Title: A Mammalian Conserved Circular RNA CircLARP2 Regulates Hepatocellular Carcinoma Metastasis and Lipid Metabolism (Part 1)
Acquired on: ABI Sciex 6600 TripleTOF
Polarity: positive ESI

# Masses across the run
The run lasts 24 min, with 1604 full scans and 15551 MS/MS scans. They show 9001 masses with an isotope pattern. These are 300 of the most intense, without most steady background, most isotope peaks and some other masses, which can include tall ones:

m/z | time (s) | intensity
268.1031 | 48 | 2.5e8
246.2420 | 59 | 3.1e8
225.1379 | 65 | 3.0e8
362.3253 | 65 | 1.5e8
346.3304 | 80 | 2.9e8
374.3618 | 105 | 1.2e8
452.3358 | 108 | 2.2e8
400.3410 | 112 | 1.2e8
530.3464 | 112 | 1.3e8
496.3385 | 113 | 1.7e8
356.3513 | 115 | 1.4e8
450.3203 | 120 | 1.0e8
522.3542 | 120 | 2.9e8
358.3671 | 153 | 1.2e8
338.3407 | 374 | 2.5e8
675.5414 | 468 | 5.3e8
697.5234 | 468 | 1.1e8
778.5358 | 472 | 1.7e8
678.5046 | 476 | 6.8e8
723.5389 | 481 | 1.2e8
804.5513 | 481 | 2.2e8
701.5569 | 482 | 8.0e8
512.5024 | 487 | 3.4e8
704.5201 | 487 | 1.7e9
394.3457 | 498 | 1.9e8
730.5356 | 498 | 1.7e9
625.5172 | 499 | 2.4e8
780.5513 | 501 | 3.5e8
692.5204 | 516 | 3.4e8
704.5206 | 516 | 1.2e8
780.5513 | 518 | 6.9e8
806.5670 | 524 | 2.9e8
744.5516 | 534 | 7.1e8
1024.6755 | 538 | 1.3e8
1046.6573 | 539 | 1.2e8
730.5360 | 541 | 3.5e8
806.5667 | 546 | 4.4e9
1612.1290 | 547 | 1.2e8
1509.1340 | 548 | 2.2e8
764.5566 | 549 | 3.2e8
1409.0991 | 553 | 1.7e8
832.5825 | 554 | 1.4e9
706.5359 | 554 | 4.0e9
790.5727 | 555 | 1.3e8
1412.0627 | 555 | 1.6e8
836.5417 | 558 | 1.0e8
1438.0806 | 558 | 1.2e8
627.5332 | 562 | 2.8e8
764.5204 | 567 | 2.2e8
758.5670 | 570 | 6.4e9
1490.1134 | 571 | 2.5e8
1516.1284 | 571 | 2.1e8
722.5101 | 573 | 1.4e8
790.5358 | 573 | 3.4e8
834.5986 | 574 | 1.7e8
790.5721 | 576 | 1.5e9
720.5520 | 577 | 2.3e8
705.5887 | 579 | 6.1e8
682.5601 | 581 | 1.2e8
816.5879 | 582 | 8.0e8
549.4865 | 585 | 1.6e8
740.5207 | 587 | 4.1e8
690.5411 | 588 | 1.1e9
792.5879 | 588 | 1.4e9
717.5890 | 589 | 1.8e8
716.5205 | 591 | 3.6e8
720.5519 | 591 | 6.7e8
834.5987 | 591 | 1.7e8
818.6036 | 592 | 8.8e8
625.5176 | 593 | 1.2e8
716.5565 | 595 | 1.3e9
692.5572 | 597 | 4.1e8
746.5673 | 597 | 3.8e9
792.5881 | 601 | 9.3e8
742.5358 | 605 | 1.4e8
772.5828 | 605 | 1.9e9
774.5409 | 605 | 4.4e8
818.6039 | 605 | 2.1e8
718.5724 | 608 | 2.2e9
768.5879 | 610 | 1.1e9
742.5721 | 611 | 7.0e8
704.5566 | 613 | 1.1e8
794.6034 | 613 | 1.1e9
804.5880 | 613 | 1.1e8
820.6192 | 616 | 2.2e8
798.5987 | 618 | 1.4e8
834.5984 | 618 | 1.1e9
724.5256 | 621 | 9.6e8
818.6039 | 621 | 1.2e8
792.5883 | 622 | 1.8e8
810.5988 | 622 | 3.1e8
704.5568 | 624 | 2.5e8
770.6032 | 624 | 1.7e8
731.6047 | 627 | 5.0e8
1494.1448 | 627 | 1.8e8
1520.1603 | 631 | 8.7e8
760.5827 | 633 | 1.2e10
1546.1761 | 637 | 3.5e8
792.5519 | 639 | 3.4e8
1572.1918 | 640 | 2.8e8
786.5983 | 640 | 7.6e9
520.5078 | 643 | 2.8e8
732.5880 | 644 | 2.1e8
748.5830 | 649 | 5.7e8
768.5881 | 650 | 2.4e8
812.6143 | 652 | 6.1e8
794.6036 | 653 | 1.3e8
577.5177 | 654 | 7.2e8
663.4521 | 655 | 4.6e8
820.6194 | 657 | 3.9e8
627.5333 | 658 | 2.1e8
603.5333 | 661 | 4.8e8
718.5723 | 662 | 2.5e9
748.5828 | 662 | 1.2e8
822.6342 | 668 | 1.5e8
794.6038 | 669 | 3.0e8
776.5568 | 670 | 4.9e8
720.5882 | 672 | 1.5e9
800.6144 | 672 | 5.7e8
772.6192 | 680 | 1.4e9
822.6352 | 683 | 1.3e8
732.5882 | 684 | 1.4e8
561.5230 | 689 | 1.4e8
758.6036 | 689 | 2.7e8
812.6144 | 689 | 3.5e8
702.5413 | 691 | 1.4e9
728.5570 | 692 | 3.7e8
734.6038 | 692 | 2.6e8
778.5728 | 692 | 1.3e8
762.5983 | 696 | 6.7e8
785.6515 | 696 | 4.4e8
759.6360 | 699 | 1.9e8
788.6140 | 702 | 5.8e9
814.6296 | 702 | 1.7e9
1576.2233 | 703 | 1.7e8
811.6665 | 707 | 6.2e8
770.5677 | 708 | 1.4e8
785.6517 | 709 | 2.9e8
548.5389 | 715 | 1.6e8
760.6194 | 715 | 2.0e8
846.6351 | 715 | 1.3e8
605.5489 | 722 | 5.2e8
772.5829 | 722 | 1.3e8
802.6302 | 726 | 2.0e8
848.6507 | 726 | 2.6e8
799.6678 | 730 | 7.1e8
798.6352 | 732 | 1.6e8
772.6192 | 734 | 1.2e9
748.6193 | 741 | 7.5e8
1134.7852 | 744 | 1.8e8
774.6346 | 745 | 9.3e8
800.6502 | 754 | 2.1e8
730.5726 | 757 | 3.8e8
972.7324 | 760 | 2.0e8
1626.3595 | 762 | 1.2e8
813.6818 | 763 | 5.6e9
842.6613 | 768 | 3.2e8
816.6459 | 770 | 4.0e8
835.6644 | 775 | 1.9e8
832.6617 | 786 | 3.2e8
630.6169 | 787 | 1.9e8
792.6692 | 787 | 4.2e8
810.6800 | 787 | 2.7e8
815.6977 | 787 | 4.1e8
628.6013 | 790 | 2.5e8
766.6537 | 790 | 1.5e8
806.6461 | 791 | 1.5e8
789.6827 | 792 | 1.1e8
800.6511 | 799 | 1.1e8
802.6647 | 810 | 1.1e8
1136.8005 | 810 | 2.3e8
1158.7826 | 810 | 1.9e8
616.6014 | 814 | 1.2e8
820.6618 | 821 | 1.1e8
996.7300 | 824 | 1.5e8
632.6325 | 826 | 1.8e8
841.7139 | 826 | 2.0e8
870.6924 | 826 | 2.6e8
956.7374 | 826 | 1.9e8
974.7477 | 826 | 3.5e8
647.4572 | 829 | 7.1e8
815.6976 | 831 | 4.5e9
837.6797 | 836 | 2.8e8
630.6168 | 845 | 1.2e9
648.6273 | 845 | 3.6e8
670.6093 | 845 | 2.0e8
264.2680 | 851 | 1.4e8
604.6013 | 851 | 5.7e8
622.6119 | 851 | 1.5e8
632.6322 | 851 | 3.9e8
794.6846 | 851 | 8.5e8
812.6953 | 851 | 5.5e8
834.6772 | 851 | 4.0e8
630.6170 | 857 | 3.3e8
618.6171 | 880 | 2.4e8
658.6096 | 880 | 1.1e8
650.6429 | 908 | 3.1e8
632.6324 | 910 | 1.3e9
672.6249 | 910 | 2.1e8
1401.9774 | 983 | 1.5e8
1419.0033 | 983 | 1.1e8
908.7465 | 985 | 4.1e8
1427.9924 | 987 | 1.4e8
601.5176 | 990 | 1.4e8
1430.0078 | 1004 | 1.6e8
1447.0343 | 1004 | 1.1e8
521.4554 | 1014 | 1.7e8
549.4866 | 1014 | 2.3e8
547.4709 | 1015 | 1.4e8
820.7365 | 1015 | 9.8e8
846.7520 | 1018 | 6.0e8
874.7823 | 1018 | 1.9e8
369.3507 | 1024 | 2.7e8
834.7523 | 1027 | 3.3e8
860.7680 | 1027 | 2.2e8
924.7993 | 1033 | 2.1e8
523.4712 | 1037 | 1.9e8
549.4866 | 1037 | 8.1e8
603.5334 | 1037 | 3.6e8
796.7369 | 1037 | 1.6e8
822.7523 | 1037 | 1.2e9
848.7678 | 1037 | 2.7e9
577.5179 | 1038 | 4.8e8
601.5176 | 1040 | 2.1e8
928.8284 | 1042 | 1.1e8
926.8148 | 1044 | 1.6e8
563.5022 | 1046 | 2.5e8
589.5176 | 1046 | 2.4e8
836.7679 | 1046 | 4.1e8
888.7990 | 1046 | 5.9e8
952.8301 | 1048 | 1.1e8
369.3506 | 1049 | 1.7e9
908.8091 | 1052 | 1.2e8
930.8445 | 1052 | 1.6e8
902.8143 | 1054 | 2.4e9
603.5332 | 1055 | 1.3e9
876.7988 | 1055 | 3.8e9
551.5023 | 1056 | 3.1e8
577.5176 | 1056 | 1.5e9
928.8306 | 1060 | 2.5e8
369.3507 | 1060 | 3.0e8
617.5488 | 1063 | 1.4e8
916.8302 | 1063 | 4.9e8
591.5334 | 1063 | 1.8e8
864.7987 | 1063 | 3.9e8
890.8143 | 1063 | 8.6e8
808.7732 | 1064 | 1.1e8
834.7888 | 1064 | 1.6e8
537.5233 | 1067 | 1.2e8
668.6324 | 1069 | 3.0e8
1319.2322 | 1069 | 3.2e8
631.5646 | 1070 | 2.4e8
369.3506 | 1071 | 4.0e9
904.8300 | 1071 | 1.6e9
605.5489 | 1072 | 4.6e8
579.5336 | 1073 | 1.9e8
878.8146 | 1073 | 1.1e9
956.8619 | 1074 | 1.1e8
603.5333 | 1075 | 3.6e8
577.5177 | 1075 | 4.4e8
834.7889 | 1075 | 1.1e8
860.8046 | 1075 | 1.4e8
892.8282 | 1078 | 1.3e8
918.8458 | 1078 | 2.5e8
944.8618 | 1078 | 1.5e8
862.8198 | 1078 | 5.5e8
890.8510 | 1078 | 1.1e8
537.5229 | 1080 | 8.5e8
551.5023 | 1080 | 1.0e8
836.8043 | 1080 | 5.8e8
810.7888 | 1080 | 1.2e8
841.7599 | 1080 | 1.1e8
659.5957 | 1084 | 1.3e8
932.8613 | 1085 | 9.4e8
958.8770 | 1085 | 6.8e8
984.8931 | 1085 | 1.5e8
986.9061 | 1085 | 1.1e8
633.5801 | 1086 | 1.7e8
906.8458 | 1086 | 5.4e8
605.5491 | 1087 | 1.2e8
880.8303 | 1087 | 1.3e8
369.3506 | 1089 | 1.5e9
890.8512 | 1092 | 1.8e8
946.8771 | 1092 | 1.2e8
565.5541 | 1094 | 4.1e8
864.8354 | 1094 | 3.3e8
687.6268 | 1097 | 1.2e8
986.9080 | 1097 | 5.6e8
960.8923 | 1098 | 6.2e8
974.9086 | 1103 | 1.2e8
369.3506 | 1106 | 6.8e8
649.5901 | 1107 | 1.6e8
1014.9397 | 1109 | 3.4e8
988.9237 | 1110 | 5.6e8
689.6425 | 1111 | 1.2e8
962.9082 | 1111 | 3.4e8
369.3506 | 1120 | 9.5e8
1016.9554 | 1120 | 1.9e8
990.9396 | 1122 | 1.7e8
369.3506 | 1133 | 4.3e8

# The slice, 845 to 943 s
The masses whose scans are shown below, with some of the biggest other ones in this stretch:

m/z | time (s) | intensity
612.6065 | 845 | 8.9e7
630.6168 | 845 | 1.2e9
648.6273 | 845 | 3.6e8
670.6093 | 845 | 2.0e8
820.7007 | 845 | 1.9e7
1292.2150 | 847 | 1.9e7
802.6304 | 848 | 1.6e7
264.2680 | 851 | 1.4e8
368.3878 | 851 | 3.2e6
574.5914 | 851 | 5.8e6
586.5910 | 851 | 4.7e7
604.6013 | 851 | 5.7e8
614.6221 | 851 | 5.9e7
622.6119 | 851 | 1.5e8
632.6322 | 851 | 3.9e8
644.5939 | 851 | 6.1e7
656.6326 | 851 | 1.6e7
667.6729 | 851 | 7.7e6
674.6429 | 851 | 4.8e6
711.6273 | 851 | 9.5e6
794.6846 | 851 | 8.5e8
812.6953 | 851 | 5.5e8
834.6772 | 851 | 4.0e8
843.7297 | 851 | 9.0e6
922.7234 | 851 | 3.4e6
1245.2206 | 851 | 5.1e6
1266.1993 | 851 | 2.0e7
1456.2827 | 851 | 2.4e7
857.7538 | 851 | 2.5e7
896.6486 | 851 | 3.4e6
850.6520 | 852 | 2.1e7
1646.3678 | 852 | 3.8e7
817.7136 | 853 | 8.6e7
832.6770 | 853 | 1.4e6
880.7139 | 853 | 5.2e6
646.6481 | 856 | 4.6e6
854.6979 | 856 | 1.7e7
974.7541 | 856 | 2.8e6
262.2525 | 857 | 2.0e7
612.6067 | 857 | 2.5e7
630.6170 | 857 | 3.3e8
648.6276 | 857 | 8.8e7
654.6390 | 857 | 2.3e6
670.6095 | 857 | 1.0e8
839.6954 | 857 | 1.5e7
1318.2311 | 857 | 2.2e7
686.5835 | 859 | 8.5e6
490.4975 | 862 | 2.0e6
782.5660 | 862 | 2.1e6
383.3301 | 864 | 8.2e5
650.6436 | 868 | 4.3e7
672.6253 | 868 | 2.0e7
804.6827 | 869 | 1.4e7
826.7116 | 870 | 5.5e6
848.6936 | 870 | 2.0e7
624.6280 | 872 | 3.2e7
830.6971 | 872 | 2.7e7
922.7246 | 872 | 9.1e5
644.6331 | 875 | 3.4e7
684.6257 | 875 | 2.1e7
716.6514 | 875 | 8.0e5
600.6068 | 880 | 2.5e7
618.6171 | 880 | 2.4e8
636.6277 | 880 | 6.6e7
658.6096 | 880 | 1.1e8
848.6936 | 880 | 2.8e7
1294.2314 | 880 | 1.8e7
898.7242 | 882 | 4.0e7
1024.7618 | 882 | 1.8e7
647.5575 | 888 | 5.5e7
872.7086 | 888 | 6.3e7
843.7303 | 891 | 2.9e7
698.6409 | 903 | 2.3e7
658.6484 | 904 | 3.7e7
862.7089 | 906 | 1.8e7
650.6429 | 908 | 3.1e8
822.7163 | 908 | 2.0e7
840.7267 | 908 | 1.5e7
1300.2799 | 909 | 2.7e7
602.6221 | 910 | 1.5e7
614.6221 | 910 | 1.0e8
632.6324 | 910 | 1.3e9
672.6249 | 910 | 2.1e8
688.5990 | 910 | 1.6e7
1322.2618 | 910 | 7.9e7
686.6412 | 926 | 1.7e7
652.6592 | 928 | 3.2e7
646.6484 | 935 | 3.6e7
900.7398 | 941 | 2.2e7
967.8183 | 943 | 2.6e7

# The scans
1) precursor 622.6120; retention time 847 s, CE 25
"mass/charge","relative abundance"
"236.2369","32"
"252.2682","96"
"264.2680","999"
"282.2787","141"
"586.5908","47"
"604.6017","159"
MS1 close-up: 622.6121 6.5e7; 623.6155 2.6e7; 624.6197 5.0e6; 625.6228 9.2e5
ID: Fragments are those of a ceramide. Mass fits Cer 18:1;O2/22:0, C40H79NO3, as [M+H]+.

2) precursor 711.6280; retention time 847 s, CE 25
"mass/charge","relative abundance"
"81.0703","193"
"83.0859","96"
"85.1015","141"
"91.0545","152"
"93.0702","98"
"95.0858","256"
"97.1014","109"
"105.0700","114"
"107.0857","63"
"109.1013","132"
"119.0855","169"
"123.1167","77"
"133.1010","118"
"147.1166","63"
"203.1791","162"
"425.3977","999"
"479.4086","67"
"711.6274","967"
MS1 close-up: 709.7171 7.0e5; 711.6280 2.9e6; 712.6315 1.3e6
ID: By mass alone: 119.0855 C9H11+, 95.0858 C7H11+, 91.0545 C7H7+, 85.1015 C6H13+, 81.0703 C6H9+. Commonly read as 91.0545 (benzyl or tropylium), though other structures fit. No formula scored well. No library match.

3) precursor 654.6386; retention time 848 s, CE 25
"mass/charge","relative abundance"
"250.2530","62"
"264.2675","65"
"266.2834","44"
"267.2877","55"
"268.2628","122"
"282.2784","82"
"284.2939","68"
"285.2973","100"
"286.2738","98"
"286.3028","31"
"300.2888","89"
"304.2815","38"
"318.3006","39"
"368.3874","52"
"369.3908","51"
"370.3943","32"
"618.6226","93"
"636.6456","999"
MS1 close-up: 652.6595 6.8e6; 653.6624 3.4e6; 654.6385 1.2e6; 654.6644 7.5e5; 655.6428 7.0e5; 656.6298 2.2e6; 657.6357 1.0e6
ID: Composition C41H84NO4+; not identified further. A better scan would help confirm this.

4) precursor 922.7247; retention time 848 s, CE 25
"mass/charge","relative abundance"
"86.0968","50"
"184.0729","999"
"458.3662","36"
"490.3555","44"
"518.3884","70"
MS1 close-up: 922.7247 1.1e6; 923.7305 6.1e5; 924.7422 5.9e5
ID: Lipid: PC 46:4 (C54H100NO8P, [M+H]+).

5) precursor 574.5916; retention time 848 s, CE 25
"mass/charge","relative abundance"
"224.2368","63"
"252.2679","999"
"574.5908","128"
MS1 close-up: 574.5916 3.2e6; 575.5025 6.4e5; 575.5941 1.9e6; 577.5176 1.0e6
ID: Best ion formula, uncertain: C39H76NO+. This ion alone may not settle the call.

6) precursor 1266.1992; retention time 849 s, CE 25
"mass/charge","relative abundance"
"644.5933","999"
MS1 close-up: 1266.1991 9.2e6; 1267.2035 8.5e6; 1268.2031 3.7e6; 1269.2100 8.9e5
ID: Appears at about the same time as scan 1, and the two masses fit one molecule, C40H79NO3, as [M+H]+ there and [2M+Na]+ here. That would make the ion C80H158N2NaO6+.

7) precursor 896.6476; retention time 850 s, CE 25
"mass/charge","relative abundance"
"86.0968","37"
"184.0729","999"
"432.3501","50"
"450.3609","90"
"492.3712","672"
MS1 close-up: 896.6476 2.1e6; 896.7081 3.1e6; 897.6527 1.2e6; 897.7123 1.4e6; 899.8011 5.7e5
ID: Likely the lipid PC 41:1 (C49H96NO8P, [M+K]+). This ion alone may not settle the call. The spectrum may be mixed.

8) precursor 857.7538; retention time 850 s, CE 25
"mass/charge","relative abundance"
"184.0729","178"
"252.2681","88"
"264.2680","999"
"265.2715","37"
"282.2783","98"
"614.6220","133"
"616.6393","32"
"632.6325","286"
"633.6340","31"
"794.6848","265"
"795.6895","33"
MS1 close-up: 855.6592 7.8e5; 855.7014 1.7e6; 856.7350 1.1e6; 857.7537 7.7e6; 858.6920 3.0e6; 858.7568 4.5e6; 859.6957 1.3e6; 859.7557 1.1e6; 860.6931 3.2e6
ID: Lipid HexCer 44:1;O2 (C50H97NO8, [M+NH4]+); chains and positions are not fixed.

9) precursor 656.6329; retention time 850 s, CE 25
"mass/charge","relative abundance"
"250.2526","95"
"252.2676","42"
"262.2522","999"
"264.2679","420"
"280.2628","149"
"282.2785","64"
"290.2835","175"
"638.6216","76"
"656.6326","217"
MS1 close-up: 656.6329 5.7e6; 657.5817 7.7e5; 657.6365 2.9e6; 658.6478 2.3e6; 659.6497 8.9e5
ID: Composition C44H82NO2+; not identified further.

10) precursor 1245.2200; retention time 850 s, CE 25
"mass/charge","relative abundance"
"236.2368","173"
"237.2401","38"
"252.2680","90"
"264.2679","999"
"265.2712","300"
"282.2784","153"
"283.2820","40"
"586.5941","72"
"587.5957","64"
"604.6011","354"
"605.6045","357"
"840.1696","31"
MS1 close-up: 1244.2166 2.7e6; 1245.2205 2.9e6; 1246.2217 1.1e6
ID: Composition C80H159N2O6+; not identified further. What was isolated is the M+1 isotope of that ion.

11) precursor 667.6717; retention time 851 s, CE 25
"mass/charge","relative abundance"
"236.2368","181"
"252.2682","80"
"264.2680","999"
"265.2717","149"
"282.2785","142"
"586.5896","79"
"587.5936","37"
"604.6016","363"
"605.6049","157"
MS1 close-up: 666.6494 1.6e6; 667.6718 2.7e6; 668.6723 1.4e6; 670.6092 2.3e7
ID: Formula C42H83NO3 ([M+NH4]+), rings plus double bonds: 2. No structure assigned.

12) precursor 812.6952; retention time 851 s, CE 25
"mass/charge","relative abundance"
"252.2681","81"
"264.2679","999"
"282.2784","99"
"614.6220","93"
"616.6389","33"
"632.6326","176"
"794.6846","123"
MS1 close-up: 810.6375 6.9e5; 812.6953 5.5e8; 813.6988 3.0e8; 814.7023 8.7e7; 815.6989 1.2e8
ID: Lipid: HexCer 18:1;O2/24:0 (C48H93NO8, [M+H]+).

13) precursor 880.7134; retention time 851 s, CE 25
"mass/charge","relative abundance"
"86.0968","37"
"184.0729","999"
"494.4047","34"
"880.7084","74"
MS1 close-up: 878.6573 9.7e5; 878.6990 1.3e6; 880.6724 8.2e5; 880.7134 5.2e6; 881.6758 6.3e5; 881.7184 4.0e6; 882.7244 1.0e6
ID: Level 3: PC O-44:4 | C52H98NO7P | [M+H]+.

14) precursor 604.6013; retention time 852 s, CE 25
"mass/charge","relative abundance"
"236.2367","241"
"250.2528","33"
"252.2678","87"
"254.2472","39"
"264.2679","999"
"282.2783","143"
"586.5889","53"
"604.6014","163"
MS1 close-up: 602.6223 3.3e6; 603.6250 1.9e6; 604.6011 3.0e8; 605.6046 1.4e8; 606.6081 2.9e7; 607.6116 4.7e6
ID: Elutes with scan 1, and the two masses fit one molecule, C40H79NO3, as [M+H]+ there and [M+H-H2O]+ here. That would make the ion C40H78NO2+.

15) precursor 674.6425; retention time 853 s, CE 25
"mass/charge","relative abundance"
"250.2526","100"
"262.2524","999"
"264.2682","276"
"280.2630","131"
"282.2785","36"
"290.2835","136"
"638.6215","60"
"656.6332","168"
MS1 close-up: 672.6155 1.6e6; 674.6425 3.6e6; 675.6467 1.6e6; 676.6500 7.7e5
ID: Precursor loses H2O to 656.6332. Tentatively the lipid Cer 44:3;O2 (C44H83NO3, [M+H]+).

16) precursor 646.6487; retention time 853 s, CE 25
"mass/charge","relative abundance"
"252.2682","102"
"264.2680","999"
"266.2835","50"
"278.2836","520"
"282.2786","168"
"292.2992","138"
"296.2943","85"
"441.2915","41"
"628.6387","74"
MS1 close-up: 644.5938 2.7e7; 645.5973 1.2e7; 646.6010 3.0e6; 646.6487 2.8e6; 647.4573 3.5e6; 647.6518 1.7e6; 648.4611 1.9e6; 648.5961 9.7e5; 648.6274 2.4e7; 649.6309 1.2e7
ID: Likely formula C43H85NO3 ([M+H-H2O]+, ion C43H84NO2+).

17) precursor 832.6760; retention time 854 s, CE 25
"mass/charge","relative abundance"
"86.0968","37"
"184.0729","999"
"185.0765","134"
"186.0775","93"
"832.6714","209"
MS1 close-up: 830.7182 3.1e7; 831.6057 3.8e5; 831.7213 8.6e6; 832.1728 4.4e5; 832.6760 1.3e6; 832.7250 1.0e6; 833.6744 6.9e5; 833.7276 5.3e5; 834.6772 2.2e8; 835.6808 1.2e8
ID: [M+H]+ of PC 39:0, C47H94NO8P (rule-based lipid annotation).

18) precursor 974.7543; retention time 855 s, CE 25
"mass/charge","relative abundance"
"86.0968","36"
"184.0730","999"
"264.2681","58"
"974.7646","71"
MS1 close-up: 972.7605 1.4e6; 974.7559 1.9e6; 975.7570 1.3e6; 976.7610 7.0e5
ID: Likely formula C58H104NO8P ([M+H]+, ion C58H105NO8P+).

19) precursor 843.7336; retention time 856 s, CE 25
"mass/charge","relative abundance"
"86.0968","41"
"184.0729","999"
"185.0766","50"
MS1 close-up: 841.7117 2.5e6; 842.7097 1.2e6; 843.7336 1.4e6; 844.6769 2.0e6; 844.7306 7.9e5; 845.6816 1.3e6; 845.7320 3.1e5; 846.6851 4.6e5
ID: Composition C49H100N2O6P+; not identified further.

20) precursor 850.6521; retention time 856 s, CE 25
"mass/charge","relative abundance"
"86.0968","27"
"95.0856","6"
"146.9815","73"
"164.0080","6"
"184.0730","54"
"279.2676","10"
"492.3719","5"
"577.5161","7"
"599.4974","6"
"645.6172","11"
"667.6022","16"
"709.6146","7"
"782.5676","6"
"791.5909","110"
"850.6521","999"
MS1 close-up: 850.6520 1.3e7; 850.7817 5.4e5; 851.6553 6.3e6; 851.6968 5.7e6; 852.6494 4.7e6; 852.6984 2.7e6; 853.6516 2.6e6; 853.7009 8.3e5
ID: Elutes with scan 12, and together they fit one molecule, C48H93NO8, as [M+H]+ there and [M+K]+ here. Without that clue: By mass alone: 95.0856 C7H11+, 86.0968 C5H12N+. No formula scored well. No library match.

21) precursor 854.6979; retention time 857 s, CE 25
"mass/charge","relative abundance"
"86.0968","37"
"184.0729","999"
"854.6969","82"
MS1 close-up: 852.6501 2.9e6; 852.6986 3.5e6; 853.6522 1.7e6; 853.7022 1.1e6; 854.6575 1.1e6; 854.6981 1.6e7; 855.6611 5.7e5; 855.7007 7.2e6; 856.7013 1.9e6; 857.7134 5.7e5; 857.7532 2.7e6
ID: ether phosphatidylcholine; PC O-42:3; C50H96NO7P; [M+H]+.

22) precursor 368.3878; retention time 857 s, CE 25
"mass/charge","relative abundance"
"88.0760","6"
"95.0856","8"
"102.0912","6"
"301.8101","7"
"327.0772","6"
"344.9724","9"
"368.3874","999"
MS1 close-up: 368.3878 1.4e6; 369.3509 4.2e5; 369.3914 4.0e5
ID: Best ion formula, uncertain: C24H50NO+. A better scan would help confirm this.

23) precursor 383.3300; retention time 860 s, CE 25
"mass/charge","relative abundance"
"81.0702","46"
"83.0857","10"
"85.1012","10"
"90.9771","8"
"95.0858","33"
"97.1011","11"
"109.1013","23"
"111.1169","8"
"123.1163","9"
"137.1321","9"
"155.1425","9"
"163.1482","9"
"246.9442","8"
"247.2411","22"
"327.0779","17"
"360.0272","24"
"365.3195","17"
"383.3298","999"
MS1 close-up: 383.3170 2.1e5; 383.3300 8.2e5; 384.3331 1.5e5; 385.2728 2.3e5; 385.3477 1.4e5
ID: Composition C27H43O+; not identified further.
Ranked candidates: 0.12 3,5-cholestadien-7-one, CC(C)CCCC(C)C1CCC2C3C(=O)C=C4C=CCCC4(C)C3CCC12C as [M+H]+ | 0.05 CC(C)CC=CC(C)C1CCC2C3CC=C4CC(O)C=CC4(C)C3CCC12C as [M+H]+ (in silico) | 0.04 7-Oxocholesterol, CC(C)CCCC(C)C1CCC2C3C(=O)C=C4CC(O)CCC4(C)C3CCC12C as [M+H-H2O]+ | 0.79 something else

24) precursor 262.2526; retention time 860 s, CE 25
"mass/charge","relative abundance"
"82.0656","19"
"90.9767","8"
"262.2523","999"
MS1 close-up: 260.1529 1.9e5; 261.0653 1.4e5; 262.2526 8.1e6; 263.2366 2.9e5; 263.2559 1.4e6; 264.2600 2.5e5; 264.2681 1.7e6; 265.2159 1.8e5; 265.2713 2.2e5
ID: Composition C18H32N+; not identified further.

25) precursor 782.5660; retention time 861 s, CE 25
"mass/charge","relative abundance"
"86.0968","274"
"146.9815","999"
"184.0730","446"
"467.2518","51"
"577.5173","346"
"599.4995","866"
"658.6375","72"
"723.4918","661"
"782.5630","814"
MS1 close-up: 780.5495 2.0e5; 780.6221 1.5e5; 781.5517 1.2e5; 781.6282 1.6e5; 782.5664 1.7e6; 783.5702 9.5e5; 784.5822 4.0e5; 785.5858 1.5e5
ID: Lipid PC 34:1 (C42H82NO8P, [M+Na]+); chains and positions are not fixed.

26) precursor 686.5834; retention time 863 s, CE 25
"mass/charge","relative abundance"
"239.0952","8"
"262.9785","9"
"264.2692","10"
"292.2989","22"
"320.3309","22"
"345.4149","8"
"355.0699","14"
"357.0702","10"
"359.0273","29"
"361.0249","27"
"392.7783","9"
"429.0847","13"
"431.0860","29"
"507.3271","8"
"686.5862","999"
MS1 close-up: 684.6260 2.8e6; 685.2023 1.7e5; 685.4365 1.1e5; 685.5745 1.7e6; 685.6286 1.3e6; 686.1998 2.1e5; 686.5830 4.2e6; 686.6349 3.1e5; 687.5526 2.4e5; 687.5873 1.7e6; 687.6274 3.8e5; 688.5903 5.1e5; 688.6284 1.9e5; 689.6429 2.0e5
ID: Composition C42H81KNO3+; not identified further. This ion alone may not settle the call.

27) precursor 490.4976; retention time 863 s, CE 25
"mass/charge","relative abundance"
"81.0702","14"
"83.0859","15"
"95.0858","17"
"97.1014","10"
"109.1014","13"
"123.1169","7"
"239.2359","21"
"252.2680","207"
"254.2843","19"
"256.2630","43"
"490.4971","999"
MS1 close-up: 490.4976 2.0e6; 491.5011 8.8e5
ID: Precursor ion composition C33H64NO+; no structure assigned.

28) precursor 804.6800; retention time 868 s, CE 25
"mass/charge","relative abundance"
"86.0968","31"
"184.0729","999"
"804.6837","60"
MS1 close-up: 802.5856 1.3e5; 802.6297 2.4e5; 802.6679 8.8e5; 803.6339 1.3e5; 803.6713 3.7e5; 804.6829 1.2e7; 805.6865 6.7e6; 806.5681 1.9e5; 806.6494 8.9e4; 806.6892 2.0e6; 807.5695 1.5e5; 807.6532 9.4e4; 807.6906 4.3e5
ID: Likely formula C46H94NO7P ([M+H]+, ion C46H95NO7P+).

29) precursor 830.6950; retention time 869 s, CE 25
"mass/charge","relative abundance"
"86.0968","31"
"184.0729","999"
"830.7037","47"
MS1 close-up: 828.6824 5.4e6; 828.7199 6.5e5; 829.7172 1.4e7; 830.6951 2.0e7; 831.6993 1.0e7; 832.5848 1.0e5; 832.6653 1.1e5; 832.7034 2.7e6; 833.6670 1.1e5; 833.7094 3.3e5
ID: Lipid PC O-40:1 (C48H96NO7P, [M+H]+); chains and positions are not fixed.

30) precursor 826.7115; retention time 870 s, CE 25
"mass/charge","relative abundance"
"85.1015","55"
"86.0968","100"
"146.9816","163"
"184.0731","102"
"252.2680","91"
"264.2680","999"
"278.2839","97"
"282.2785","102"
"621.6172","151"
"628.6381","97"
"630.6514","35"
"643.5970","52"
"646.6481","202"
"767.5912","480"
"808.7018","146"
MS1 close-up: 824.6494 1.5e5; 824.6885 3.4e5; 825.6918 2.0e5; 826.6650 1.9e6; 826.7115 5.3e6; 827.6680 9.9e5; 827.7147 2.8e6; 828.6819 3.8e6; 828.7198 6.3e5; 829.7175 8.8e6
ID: The fragments point to hexosylceramide: HexCer 18:1;O2/25:0, C49H95NO8, [M+H]+. Double-bond positions are not determined.

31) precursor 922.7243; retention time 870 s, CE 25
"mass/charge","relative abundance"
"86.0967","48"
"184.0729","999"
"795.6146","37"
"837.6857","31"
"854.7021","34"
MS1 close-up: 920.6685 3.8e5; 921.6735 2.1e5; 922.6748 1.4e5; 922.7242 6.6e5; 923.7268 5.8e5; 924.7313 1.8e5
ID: [M+H]+ of PC 46:4, C54H100NO8P (rule-based lipid annotation).

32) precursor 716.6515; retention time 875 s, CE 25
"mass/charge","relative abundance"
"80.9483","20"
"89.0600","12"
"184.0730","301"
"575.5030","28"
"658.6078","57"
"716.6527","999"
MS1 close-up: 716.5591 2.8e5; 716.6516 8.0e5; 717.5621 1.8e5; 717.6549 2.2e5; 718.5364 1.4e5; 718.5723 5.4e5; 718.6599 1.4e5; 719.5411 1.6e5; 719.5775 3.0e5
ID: Ranked ion formulas (unconfirmed): C44H87NNaO4+, score 0.19. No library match.

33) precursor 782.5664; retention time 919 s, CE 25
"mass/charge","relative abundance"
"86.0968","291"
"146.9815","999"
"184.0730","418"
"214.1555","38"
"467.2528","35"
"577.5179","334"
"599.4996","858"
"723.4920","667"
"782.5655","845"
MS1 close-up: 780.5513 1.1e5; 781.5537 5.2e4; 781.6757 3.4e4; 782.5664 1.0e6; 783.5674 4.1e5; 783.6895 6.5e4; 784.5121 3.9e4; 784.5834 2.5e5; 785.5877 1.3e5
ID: Composition C42H82NNaO8P+; not identified further.

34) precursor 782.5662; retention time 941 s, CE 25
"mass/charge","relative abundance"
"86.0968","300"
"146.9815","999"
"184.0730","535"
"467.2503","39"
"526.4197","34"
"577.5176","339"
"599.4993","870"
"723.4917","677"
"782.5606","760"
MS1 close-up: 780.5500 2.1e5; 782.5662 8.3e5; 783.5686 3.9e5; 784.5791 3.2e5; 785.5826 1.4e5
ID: C42H82NO8P, seen as [M+Na]+: PC 34:1.

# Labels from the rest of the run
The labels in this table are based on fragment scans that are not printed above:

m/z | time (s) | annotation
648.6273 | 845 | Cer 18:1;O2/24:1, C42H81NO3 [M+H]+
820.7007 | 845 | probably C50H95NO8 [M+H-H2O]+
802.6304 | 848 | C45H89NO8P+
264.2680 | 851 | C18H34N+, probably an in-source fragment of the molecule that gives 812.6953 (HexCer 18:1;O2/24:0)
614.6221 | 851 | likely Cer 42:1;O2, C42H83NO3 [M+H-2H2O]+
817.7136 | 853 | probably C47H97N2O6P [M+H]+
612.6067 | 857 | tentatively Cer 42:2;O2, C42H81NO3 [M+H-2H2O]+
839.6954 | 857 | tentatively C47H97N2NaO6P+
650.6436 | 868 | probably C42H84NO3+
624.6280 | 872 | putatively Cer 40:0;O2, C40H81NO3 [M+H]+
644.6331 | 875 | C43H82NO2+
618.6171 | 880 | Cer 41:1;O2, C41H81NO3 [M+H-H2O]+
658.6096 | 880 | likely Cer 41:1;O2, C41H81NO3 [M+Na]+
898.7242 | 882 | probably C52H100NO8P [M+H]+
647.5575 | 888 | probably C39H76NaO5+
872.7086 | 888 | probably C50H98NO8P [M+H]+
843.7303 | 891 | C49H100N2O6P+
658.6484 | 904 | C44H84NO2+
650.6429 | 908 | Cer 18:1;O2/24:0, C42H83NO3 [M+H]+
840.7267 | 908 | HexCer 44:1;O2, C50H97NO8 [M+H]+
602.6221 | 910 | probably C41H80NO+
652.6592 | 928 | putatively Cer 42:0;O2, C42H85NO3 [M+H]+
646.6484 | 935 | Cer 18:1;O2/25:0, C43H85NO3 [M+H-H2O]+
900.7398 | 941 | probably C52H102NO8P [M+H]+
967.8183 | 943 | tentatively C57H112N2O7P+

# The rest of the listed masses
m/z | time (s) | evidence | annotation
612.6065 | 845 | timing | probably [M+H-2H2O]+ of the molecule that gives 648.6273 (Cer 18:1;O2/24:1)
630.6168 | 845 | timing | probably [M+H-H2O]+ of the molecule that gives 648.6273 (Cer 18:1;O2/24:1)
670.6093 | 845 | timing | probably [M+Na]+ of the molecule that gives 648.6273 (Cer 18:1;O2/24:1)
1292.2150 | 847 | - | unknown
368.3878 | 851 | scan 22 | tentatively C24H50NO+
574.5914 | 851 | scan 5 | tentatively C39H76NO+
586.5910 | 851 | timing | probably [M+H-2H2O]+ of the molecule that gives 622.6119 (Cer 18:1;O2/22:0)
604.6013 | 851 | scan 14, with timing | probably [M+H-H2O]+ of the molecule that gives 622.6119 (Cer 18:1;O2/22:0)
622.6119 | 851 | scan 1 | Cer 18:1;O2/22:0, C40H79NO3 [M+H]+
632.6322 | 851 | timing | probably an in-source fragment of the molecule that gives 812.6953 (HexCer 18:1;O2/24:0)
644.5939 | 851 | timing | probably [M+Na]+ of the molecule that gives 622.6119 (Cer 18:1;O2/22:0)
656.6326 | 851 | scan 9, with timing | probably [M+H-H2O]+ of the molecule that gives 674.6429 (tentatively Cer 44:3;O2)
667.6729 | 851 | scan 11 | probably C42H83NO3 [M+NH4]+
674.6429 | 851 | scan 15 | tentatively Cer 44:3;O2, C44H83NO3 [M+H]+
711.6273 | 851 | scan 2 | unknown
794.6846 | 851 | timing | probably [M+H-H2O]+ of the molecule that gives 812.6953 (HexCer 18:1;O2/24:0)
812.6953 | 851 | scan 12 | HexCer 18:1;O2/24:0, C48H93NO8 [M+H]+
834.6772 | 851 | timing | probably [M+Na]+ of the molecule that gives 812.6953 (HexCer 18:1;O2/24:0)
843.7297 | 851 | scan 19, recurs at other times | C49H100N2O6P+ (perhaps background, or a peak's tail)
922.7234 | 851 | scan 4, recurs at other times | PC 46:4, C54H100NO8P [M+H]+ (perhaps background, or a peak's tail)
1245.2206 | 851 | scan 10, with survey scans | probably an isotope peak of 1244.2173
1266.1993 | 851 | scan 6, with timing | probably [2M+Na]+ of the molecule that gives 622.6119 (Cer 18:1;O2/22:0)
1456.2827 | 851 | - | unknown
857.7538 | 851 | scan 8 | HexCer 44:1;O2, C50H97NO8 [M+NH4]+
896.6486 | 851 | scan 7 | likely PC 41:1, C49H96NO8P [M+K]+ (the spectrum may be mixed)
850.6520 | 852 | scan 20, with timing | probably [M+K]+ of the molecule that gives 812.6953 (HexCer 18:1;O2/24:0)
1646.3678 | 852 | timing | probably [2M+Na]+ of the molecule that gives 812.6953 (HexCer 18:1;O2/24:0)
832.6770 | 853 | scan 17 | PC 39:0, C47H94NO8P [M+H]+
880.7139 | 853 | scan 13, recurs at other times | PC O-44:4, C52H98NO7P [M+H]+ (perhaps background, or a peak's tail)
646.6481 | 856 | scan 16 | probably C43H85NO3 [M+H-H2O]+
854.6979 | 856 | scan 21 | PC O-42:3, C50H96NO7P [M+H]+
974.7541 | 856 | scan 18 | probably C58H104NO8P [M+H]+
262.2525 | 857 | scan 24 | C18H32N+
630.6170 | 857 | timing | probably [M+H-H2O]+ of the molecule that gives 612.6067 (tentatively Cer 42:2;O2)
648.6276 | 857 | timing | probably [M+H]+ of the molecule that gives 612.6067 (tentatively Cer 42:2;O2)
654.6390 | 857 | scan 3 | probably C41H84NO4+
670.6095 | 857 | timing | probably [M+Na]+ of the molecule that gives 612.6067 (tentatively Cer 42:2;O2)
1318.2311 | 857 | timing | probably [2M+Na]+ of the molecule that gives 612.6067 (tentatively Cer 42:2;O2)
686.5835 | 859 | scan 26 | probably C42H81KNO3+
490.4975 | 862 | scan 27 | C33H64NO+
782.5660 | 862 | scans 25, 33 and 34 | PC 34:1, C42H82NO8P [M+Na]+
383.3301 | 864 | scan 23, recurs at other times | C27H43O+ (perhaps background, or a peak's tail)
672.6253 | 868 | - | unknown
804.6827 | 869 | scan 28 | probably C46H94NO7P [M+H]+
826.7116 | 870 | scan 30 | HexCer 18:1;O2/25:0, C49H95NO8 [M+H]+
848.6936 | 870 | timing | probably [M+Na]+ of the molecule that gives 826.7116 (HexCer 18:1;O2/25:0)
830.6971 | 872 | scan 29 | PC O-40:1, C48H96NO7P [M+H]+
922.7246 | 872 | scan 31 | PC 46:4, C54H100NO8P [M+H]+
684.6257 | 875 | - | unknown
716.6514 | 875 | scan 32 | unknown
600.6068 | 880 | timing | probably [M+H-2H2O]+ of the molecule that gives 618.6171 (Cer 41:1;O2)
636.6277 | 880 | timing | probably [M+H]+ of the molecule that gives 658.6096 (likely Cer 41:1;O2)
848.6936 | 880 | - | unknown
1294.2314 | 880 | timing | probably [2M+Na]+ of the molecule that gives 658.6096 (likely Cer 41:1;O2)
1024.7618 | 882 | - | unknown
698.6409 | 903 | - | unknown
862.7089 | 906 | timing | probably [M+Na]+ of the molecule that gives 840.7267 (HexCer 44:1;O2)
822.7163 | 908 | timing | probably [M+H-H2O]+ of the molecule that gives 840.7267 (HexCer 44:1;O2)
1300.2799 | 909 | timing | probably [2M+H]+ of the molecule that gives 650.6429 (Cer 18:1;O2/24:0)
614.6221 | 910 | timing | probably [M+H-2H2O]+ of the molecule that gives 650.6429 (Cer 18:1;O2/24:0)
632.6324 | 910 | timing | probably [M+H-H2O]+ of the molecule that gives 650.6429 (Cer 18:1;O2/24:0)
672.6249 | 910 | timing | probably [M+Na]+ of the molecule that gives 650.6429 (Cer 18:1;O2/24:0)
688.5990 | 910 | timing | probably [M+K]+ of the molecule that gives 650.6429 (Cer 18:1;O2/24:0)
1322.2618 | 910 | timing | probably [2M+Na]+ of the molecule that gives 650.6429 (Cer 18:1;O2/24:0)
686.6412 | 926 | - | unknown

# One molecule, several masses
- At 845 s, 4 masses probably come from one molecule, Cer 18:1;O2/24:1 (C42H81NO3): 648.6273 [M+H]+, 670.6093 [M+Na]+, 630.6168 [M+H-H2O]+ and 612.6065 [M+H-2H2O]+.
- At 851 s, 7 masses probably come from one molecule, HexCer 18:1;O2/24:0 (C48H93NO8): 812.6953 [M+H]+, 834.6772 [M+Na]+, 850.6520 [M+K]+, 794.6846 [M+H-H2O]+, 1646.3678 [2M+Na]+, 264.2680 fragment and 632.6322 fragment.
- At 851 s, 5 masses probably come from one molecule, Cer 18:1;O2/22:0 (C40H79NO3): 622.6119 [M+H]+, 644.5939 [M+Na]+, 604.6013 [M+H-H2O]+, 586.5910 [M+H-2H2O]+ and 1266.1993 [2M+Na]+.
- At 851 s, 2 masses probably come from one molecule, tentatively Cer 44:3;O2 (C44H83NO3): 674.6429 [M+H]+ and 656.6326 [M+H-H2O]+.
- At 857 s, 5 masses probably come from one molecule, tentatively Cer 42:2;O2 (C42H81NO3): 612.6067 [M+H-2H2O]+, 648.6276 [M+H]+, 670.6095 [M+Na]+, 630.6170 [M+H-H2O]+ and 1318.2311 [2M+Na]+.
- At 870 s, 2 masses probably come from one molecule, HexCer 18:1;O2/25:0 (C49H95NO8): 826.7116 [M+H]+ and 848.6936 [M+Na]+.
- At 880 s, 3 masses probably come from one molecule, likely Cer 41:1;O2 (C41H81NO3): 658.6096 [M+Na]+, 636.6277 [M+H]+ and 1294.2314 [2M+Na]+.
- At 880 s, 2 masses probably come from one molecule, Cer 41:1;O2 (C41H81NO3): 618.6171 [M+H-H2O]+ and 600.6068 [M+H-2H2O]+.
- At 908 s, 7 masses probably come from one molecule, Cer 18:1;O2/24:0 (C42H83NO3): 650.6429 [M+H]+, 672.6249 [M+Na]+, 688.5990 [M+K]+, 632.6324 [M+H-H2O]+, 614.6221 [M+H-2H2O]+, 1300.2799 [2M+H]+ and 1322.2618 [2M+Na]+.
- At 908 s, 3 masses probably come from one molecule, HexCer 44:1;O2 (C50H97NO8): 840.7267 [M+H]+, 862.7089 [M+Na]+ and 822.7163 [M+H-H2O]+.